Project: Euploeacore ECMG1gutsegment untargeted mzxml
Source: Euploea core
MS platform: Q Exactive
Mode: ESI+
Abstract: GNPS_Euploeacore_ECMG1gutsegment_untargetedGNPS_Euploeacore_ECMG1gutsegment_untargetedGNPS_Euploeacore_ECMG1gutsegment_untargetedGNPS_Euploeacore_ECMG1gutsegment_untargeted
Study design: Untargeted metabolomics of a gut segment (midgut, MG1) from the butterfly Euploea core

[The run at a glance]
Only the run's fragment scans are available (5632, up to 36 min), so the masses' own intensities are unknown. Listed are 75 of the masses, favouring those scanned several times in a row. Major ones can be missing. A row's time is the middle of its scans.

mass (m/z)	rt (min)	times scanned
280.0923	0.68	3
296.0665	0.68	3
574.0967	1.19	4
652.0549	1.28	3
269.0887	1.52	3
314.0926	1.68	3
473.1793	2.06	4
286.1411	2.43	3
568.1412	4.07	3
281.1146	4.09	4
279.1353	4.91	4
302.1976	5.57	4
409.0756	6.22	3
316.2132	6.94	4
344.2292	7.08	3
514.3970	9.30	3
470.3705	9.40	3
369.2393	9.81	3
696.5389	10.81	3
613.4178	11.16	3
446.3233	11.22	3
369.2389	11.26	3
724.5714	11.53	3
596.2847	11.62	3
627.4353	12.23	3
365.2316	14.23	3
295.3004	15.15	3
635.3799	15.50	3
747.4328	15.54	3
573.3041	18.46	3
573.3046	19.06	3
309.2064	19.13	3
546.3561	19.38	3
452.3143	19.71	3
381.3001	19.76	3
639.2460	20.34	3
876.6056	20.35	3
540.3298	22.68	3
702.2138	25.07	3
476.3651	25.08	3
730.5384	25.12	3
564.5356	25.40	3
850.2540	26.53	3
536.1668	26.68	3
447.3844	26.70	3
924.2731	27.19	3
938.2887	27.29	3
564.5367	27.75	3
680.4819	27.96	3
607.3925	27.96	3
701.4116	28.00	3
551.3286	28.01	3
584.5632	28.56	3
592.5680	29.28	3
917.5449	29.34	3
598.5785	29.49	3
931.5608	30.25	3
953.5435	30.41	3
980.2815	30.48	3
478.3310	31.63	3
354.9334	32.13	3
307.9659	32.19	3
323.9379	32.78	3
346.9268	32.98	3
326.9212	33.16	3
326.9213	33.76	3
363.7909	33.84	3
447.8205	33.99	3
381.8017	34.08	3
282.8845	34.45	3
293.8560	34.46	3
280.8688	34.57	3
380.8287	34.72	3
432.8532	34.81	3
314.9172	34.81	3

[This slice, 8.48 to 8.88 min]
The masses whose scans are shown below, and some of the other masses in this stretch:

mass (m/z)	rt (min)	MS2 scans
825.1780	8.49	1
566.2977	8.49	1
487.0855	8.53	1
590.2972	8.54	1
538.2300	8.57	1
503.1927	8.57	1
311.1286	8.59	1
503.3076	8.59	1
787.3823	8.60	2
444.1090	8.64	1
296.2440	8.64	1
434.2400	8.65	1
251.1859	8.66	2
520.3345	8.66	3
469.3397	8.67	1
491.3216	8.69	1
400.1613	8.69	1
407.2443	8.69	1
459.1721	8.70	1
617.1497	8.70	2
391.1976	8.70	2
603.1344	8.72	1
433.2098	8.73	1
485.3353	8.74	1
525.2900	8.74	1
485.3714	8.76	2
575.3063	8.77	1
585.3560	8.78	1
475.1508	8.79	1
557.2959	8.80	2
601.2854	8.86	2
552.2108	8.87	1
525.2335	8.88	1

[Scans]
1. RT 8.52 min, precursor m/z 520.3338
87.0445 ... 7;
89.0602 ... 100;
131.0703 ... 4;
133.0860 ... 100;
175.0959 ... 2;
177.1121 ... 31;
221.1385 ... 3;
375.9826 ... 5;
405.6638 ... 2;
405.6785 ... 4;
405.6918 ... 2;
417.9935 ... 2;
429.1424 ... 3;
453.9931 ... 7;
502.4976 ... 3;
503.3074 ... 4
C22H46O12, [M+NH4]+: undecaethylene glycol or an isomer (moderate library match). OCCOCCOCCOCCOCCOCCOCCOCCOCCOCCOCCO.
Annotated peaks: 503.3074 C22H47O12+ (NH3 lost); 221.1385 C10H21O5+; 177.1121 C8H17O4+; 175.0959 C8H15O4+; 133.0860 C6H13O3+; 131.0703 C6H11O3+; 89.0602 C4H9O2+; 87.0445 C4H7O2+

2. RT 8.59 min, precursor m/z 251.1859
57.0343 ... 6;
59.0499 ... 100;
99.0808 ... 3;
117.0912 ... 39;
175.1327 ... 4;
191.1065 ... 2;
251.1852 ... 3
Tentatively Tetrapropylene glycol, CC(O)COC(C)COC(C)COC(C)CO (C12H26O5, [M+H]+).
Annotated peaks: 251.1852 C12H27O5+ (precursor); 117.0912 C6H13O2+; 59.0499 C3H7O+; 57.0343 C3H5O+
Ranked candidates for C12H26O5 [M+H]+: Tetrapropylene glycol, CC(O)COC(C)COC(C)COC(C)CO: 0.52; CC(O)COCC(C)OC(C)COCC(C)O: 0.07; 1-[2-[2-(2-hydroxypropoxy)propoxy]propoxy]propan-2-ol, CC(O)COCC(C)OCC(C)OCC(C)O: 0.06; 3-[3-[3-(3-hydroxypropoxy)propoxy]propoxy]propan-1-ol, OCCCOCCCOCCCOCCCO: 0.04; none of these: 0.31

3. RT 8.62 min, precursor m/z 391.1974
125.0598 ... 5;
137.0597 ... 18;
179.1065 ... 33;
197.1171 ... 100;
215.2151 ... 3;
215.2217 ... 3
Formula candidates: C18H31O9+ 0.76; C19H27N4O5+ 0.15; C19H35O4S2+ 0.08. If C18H31O9+: fragments: 197.1171 C11H17O3+, 179.1065 C11H15O2+, 137.0597 C8H9O2+, 125.0598 C7H9O2+. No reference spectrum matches.

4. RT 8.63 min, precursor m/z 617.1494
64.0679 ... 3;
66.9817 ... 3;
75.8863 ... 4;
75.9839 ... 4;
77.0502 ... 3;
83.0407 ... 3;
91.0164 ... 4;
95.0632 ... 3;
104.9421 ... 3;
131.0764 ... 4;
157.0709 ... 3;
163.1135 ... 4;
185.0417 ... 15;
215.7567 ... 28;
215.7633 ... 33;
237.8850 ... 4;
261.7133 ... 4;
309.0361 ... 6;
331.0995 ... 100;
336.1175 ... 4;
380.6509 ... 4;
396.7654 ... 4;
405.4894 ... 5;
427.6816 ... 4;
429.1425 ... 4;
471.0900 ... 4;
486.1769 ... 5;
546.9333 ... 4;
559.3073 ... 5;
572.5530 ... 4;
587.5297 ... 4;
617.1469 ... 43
[M+Na]+ of C27H30O15; a weak lead is kaempferol-3-O-rutinoside, CC1OC(OCC2OC(Oc3c(-c4ccc(O)cc4)oc4cc(O)cc(O)c4c3=O)C(O)C(O)C2O)C(O)C(O)C1O or something close to it.
Annotated peaks: 617.1469 C27H30NaO15+ (precursor); 471.0900 C21H20NaO11+; 331.0995 C12H20NaO9+; 309.0361 C15H10NaO6+; 185.0417 C6H10NaO5+

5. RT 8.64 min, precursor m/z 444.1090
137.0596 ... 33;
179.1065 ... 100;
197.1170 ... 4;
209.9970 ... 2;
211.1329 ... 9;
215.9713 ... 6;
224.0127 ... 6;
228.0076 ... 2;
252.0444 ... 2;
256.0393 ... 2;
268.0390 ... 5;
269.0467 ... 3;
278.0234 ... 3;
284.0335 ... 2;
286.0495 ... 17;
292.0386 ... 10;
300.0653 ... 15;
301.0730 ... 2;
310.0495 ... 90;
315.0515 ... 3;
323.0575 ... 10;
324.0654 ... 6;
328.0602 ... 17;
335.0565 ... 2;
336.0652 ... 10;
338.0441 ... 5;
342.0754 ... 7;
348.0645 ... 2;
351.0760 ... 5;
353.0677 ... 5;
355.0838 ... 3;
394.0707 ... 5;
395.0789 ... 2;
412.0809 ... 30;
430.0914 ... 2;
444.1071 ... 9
Formula candidates: C17H22N3O9S+ 0.13. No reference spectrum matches.

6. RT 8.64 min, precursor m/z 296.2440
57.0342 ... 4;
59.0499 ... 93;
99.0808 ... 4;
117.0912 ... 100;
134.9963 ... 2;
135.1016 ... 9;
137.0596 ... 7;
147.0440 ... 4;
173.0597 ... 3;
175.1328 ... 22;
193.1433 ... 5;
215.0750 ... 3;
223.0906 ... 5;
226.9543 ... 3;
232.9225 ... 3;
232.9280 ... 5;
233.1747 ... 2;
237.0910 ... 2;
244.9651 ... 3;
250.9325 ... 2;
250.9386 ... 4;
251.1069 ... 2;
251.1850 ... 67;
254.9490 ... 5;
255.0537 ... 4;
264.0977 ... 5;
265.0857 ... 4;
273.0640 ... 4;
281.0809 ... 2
Best ion formula, uncertain: C14H34NO5+.
Annotated peaks: 251.1850 C12H27O5+ (C2H7N lost); 193.1433 C9H21O4+; 135.1016 C6H15O3+; 117.0912 C6H13O2+; 59.0499 C3H7O+; 57.0342 C3H5O+
Ranked candidates for C14H30O5 [M+NH4]+: CCOCC(C)OCC(C)OCC(C)OCC(C)O: 0.27; 2-[2-[2-(2-ethoxypropoxy)propoxy]propoxy]propan-1-ol, CCOC(C)COC(C)COC(C)COC(C)CO: 0.08; CCOCCCOCCCOCCCOCCCO (in silico): 0.03; none of these: 0.62

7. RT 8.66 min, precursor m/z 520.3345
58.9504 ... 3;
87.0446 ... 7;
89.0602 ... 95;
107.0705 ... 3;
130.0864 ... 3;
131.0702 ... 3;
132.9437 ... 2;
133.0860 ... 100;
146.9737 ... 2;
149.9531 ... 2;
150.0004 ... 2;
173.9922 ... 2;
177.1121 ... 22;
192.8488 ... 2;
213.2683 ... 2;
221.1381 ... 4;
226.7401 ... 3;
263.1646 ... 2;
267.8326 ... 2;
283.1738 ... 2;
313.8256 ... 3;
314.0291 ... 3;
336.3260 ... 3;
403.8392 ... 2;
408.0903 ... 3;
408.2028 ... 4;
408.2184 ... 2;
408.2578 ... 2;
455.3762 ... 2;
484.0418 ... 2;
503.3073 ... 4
[M+NH4]+ of C22H46O12. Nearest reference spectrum undecaethylene glycol, OCCOCCOCCOCCOCCOCCOCCOCCOCCOCCOCCO; the fit is partial, so an isomer is as likely.
Annotated peaks: 503.3073 C22H47O12+ (NH3 lost); 221.1381 C10H21O5+; 177.1121 C8H17O4+; 133.0860 C6H13O3+; 131.0702 C6H11O3+; 89.0602 C4H9O2+; 87.0446 C4H7O2+

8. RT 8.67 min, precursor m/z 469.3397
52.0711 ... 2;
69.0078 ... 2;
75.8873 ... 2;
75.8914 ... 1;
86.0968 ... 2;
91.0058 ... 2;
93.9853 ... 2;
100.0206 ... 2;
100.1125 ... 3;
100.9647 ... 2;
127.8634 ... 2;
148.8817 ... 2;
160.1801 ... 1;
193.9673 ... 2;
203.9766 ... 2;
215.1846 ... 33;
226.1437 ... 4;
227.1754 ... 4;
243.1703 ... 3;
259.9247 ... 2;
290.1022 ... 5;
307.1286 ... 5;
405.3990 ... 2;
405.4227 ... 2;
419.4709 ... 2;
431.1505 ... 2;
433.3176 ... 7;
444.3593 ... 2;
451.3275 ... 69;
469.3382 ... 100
Best ion formula, uncertain: C24H45N4O5+.
Annotated peaks: 469.3382 C24H45N4O5+ (precursor); 451.3275 C24H43N4O4+ (H2O lost); 433.3176 C24H41N4O3+ (2 H2O lost); 243.1703 C12H23N2O3+; 227.1754 C12H23N2O2+; 226.1437 C12H20NO3+

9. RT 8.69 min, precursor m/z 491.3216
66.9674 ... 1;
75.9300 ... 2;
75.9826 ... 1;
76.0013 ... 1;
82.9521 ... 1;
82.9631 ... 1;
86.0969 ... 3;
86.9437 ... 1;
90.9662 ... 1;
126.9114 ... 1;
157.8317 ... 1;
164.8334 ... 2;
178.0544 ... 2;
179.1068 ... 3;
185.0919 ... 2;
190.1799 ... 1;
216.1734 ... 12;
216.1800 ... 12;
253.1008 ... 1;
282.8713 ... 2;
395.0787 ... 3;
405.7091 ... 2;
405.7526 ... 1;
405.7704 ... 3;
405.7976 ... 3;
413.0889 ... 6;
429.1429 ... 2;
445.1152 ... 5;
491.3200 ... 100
Best ion formula, uncertain: C24H44N4NaO5+. Another ion of the same compound would help confirm this.

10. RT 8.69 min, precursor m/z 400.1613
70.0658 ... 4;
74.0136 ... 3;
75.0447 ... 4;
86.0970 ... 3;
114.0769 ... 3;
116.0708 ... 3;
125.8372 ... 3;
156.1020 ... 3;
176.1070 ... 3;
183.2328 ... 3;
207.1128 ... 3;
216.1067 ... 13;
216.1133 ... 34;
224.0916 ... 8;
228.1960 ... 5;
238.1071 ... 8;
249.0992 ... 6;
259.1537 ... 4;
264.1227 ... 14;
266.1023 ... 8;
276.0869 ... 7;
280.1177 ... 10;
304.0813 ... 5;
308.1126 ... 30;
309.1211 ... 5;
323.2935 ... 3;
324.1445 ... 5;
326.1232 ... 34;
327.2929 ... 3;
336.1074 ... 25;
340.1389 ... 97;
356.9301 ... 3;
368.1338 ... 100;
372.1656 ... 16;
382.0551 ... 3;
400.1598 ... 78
Mass differences fit CO to 372.1656, CH4O to 368.1338, C2H4O2 to 340.1389. No confident formula. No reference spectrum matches.

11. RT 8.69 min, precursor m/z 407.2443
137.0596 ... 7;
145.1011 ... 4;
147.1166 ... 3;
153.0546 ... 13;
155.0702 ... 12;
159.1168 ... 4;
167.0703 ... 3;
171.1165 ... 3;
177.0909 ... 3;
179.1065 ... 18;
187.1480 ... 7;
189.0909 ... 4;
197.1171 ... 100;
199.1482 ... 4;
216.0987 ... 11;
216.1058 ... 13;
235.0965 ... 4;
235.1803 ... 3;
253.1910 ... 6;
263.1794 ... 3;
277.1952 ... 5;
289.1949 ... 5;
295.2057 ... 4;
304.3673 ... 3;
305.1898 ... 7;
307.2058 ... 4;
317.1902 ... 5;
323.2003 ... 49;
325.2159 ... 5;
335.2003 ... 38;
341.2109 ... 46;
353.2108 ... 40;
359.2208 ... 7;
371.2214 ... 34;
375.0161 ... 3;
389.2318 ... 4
Formula candidates: C23H35O6+ 0.89. The first would be C23H34O6 as [M+H]+. If C23H35O6+: fragments: 371.2214 C23H31O4+, 359.2208 C22H31O4+, 353.2108 C23H29O3+, 341.2109 C22H29O3+, 335.2003 C23H27O2+, 325.2159 C22H29O2+, 323.2003 C22H27O2+, 317.1902 C23H25O+, 305.1898 C22H25O+, 289.1949 C22H25+, 277.1952 C21H25+, 197.1171 C11H17O3+, 189.0909 C12H13O2+, 187.1480 C14H19+, 179.1065 C11H15O2+, 155.0702 C8H11O3+, 153.0546 C8H9O3+, 137.0596 C8H9O2+. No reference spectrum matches. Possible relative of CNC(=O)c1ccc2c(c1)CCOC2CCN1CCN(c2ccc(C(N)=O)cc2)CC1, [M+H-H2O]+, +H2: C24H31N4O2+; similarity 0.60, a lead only.

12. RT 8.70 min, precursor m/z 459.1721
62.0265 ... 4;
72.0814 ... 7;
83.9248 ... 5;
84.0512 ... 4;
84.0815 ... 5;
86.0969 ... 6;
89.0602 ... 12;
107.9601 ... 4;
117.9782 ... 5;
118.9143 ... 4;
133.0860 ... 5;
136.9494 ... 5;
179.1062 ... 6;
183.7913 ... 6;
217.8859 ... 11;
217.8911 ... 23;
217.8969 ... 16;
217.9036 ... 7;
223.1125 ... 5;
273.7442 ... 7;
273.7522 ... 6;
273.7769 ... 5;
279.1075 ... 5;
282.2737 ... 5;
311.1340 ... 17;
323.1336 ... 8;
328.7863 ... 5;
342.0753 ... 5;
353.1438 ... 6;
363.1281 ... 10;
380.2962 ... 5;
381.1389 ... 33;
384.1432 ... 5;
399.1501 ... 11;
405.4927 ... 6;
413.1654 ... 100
Mass differences fit CH2O2 to 413.1654, C2H4O2 to 399.1501. Fragments with one fitting formula: 89.0602 C4H9O2+, 86.0969 C5H12N+, 72.0814 C4H10N+. Formula candidates: C18H27N4O10+ 0.27. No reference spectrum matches.

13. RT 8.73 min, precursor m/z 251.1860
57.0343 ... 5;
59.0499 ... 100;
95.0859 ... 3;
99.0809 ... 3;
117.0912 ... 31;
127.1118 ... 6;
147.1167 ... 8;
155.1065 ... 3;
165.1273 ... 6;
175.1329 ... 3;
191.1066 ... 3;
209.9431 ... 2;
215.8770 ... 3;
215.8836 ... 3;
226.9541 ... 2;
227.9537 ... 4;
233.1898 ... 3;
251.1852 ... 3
Ion C12H27O5+, likely [M+H]+ of C12H26O5; structure open.
Annotated peaks: 251.1852 C12H27O5+ (precursor); 165.1273 C11H17O+; 147.1167 C11H15+; 127.1118 C8H15O+; 117.0912 C6H13O2+; 59.0499 C3H7O+; 57.0343 C3H5O+
Ranked candidates for C12H26O5 [M+H]+: Tetrapropylene glycol, CC(O)COC(C)COC(C)COC(C)CO: 0.48; CC(O)COCC(C)OC(C)COCC(C)O: 0.05; 1-[2-[2-(2-hydroxypropoxy)propoxy]propoxy]propan-2-ol, CC(O)COCC(C)OCC(C)OCC(C)O: 0.04; CC(O)COC(C)COCC(C)OCC(C)O: 0.04; none of these: 0.39

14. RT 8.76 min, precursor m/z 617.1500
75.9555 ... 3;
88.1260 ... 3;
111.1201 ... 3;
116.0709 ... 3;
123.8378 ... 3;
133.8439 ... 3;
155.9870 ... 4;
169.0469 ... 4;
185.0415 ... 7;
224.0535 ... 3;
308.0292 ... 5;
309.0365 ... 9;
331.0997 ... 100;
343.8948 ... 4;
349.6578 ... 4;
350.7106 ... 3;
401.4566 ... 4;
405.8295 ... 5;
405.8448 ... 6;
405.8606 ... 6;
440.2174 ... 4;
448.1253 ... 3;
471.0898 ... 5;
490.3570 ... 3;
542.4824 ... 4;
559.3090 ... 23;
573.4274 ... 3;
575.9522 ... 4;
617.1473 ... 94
[M+Na]+ of C27H30O15; a weak lead is kaempferol-3-O-rutinoside, CC1OC(OCC2OC(Oc3c(-c4ccc(O)cc4)oc4cc(O)cc(O)c4c3=O)C(O)C(O)C2O)C(O)C(O)C1O or something close to it.
Annotated peaks: 617.1473 C27H30NaO15+ (precursor); 471.0898 C21H20NaO11+; 331.0997 C12H20NaO9+; 309.0365 C15H10NaO6+; 185.0415 C6H10NaO5+; 169.0469 C6H10NaO4+

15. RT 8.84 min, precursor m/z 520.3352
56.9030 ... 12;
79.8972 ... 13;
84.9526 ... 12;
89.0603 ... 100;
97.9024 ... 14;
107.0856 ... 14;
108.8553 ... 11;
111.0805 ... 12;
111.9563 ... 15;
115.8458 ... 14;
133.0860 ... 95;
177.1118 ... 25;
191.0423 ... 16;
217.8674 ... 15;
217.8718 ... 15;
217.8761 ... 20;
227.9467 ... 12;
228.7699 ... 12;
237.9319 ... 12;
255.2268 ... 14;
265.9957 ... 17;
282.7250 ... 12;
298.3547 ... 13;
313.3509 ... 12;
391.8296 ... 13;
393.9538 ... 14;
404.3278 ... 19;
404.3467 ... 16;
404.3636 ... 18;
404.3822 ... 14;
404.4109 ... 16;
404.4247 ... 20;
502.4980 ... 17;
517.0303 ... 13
[M+NH4]+ of C22H46O12, probably undecaethylene glycol, OCCOCCOCCOCCOCCOCCOCCOCCOCCOCCOCCO.

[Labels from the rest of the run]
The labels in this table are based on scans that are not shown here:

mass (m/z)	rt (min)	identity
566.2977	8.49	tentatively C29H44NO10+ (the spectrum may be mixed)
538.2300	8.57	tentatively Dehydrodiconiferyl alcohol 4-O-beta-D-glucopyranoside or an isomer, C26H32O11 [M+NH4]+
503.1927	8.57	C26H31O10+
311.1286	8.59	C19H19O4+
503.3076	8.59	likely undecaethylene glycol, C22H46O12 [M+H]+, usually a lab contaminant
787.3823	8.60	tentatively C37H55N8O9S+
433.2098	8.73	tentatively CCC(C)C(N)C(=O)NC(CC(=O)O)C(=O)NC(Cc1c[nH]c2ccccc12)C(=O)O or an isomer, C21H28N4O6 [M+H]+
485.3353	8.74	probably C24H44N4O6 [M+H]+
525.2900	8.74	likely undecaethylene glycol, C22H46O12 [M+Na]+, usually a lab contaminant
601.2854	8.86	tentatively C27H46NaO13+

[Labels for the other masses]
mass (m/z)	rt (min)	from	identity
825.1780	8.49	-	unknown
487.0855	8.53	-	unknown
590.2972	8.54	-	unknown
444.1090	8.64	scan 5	unknown
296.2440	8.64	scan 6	tentatively C14H34NO5+
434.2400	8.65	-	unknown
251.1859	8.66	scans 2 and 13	tentatively Tetrapropylene glycol, C12H26O5 [M+H]+, usually a lab contaminant
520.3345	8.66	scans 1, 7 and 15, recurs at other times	likely undecaethylene glycol, C22H46O12 [M+NH4]+, usually a lab contaminant (perhaps background, or a peak's tail)
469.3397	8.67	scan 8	tentatively C24H45N4O5+
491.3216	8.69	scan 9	tentatively C24H44N4NaO5+
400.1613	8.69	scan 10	unknown
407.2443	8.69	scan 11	unknown
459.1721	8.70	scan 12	unknown
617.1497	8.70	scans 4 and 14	tentatively kaempferol-3-O-rutinoside or an isomer, C27H30O15 [M+Na]+
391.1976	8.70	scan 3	unknown
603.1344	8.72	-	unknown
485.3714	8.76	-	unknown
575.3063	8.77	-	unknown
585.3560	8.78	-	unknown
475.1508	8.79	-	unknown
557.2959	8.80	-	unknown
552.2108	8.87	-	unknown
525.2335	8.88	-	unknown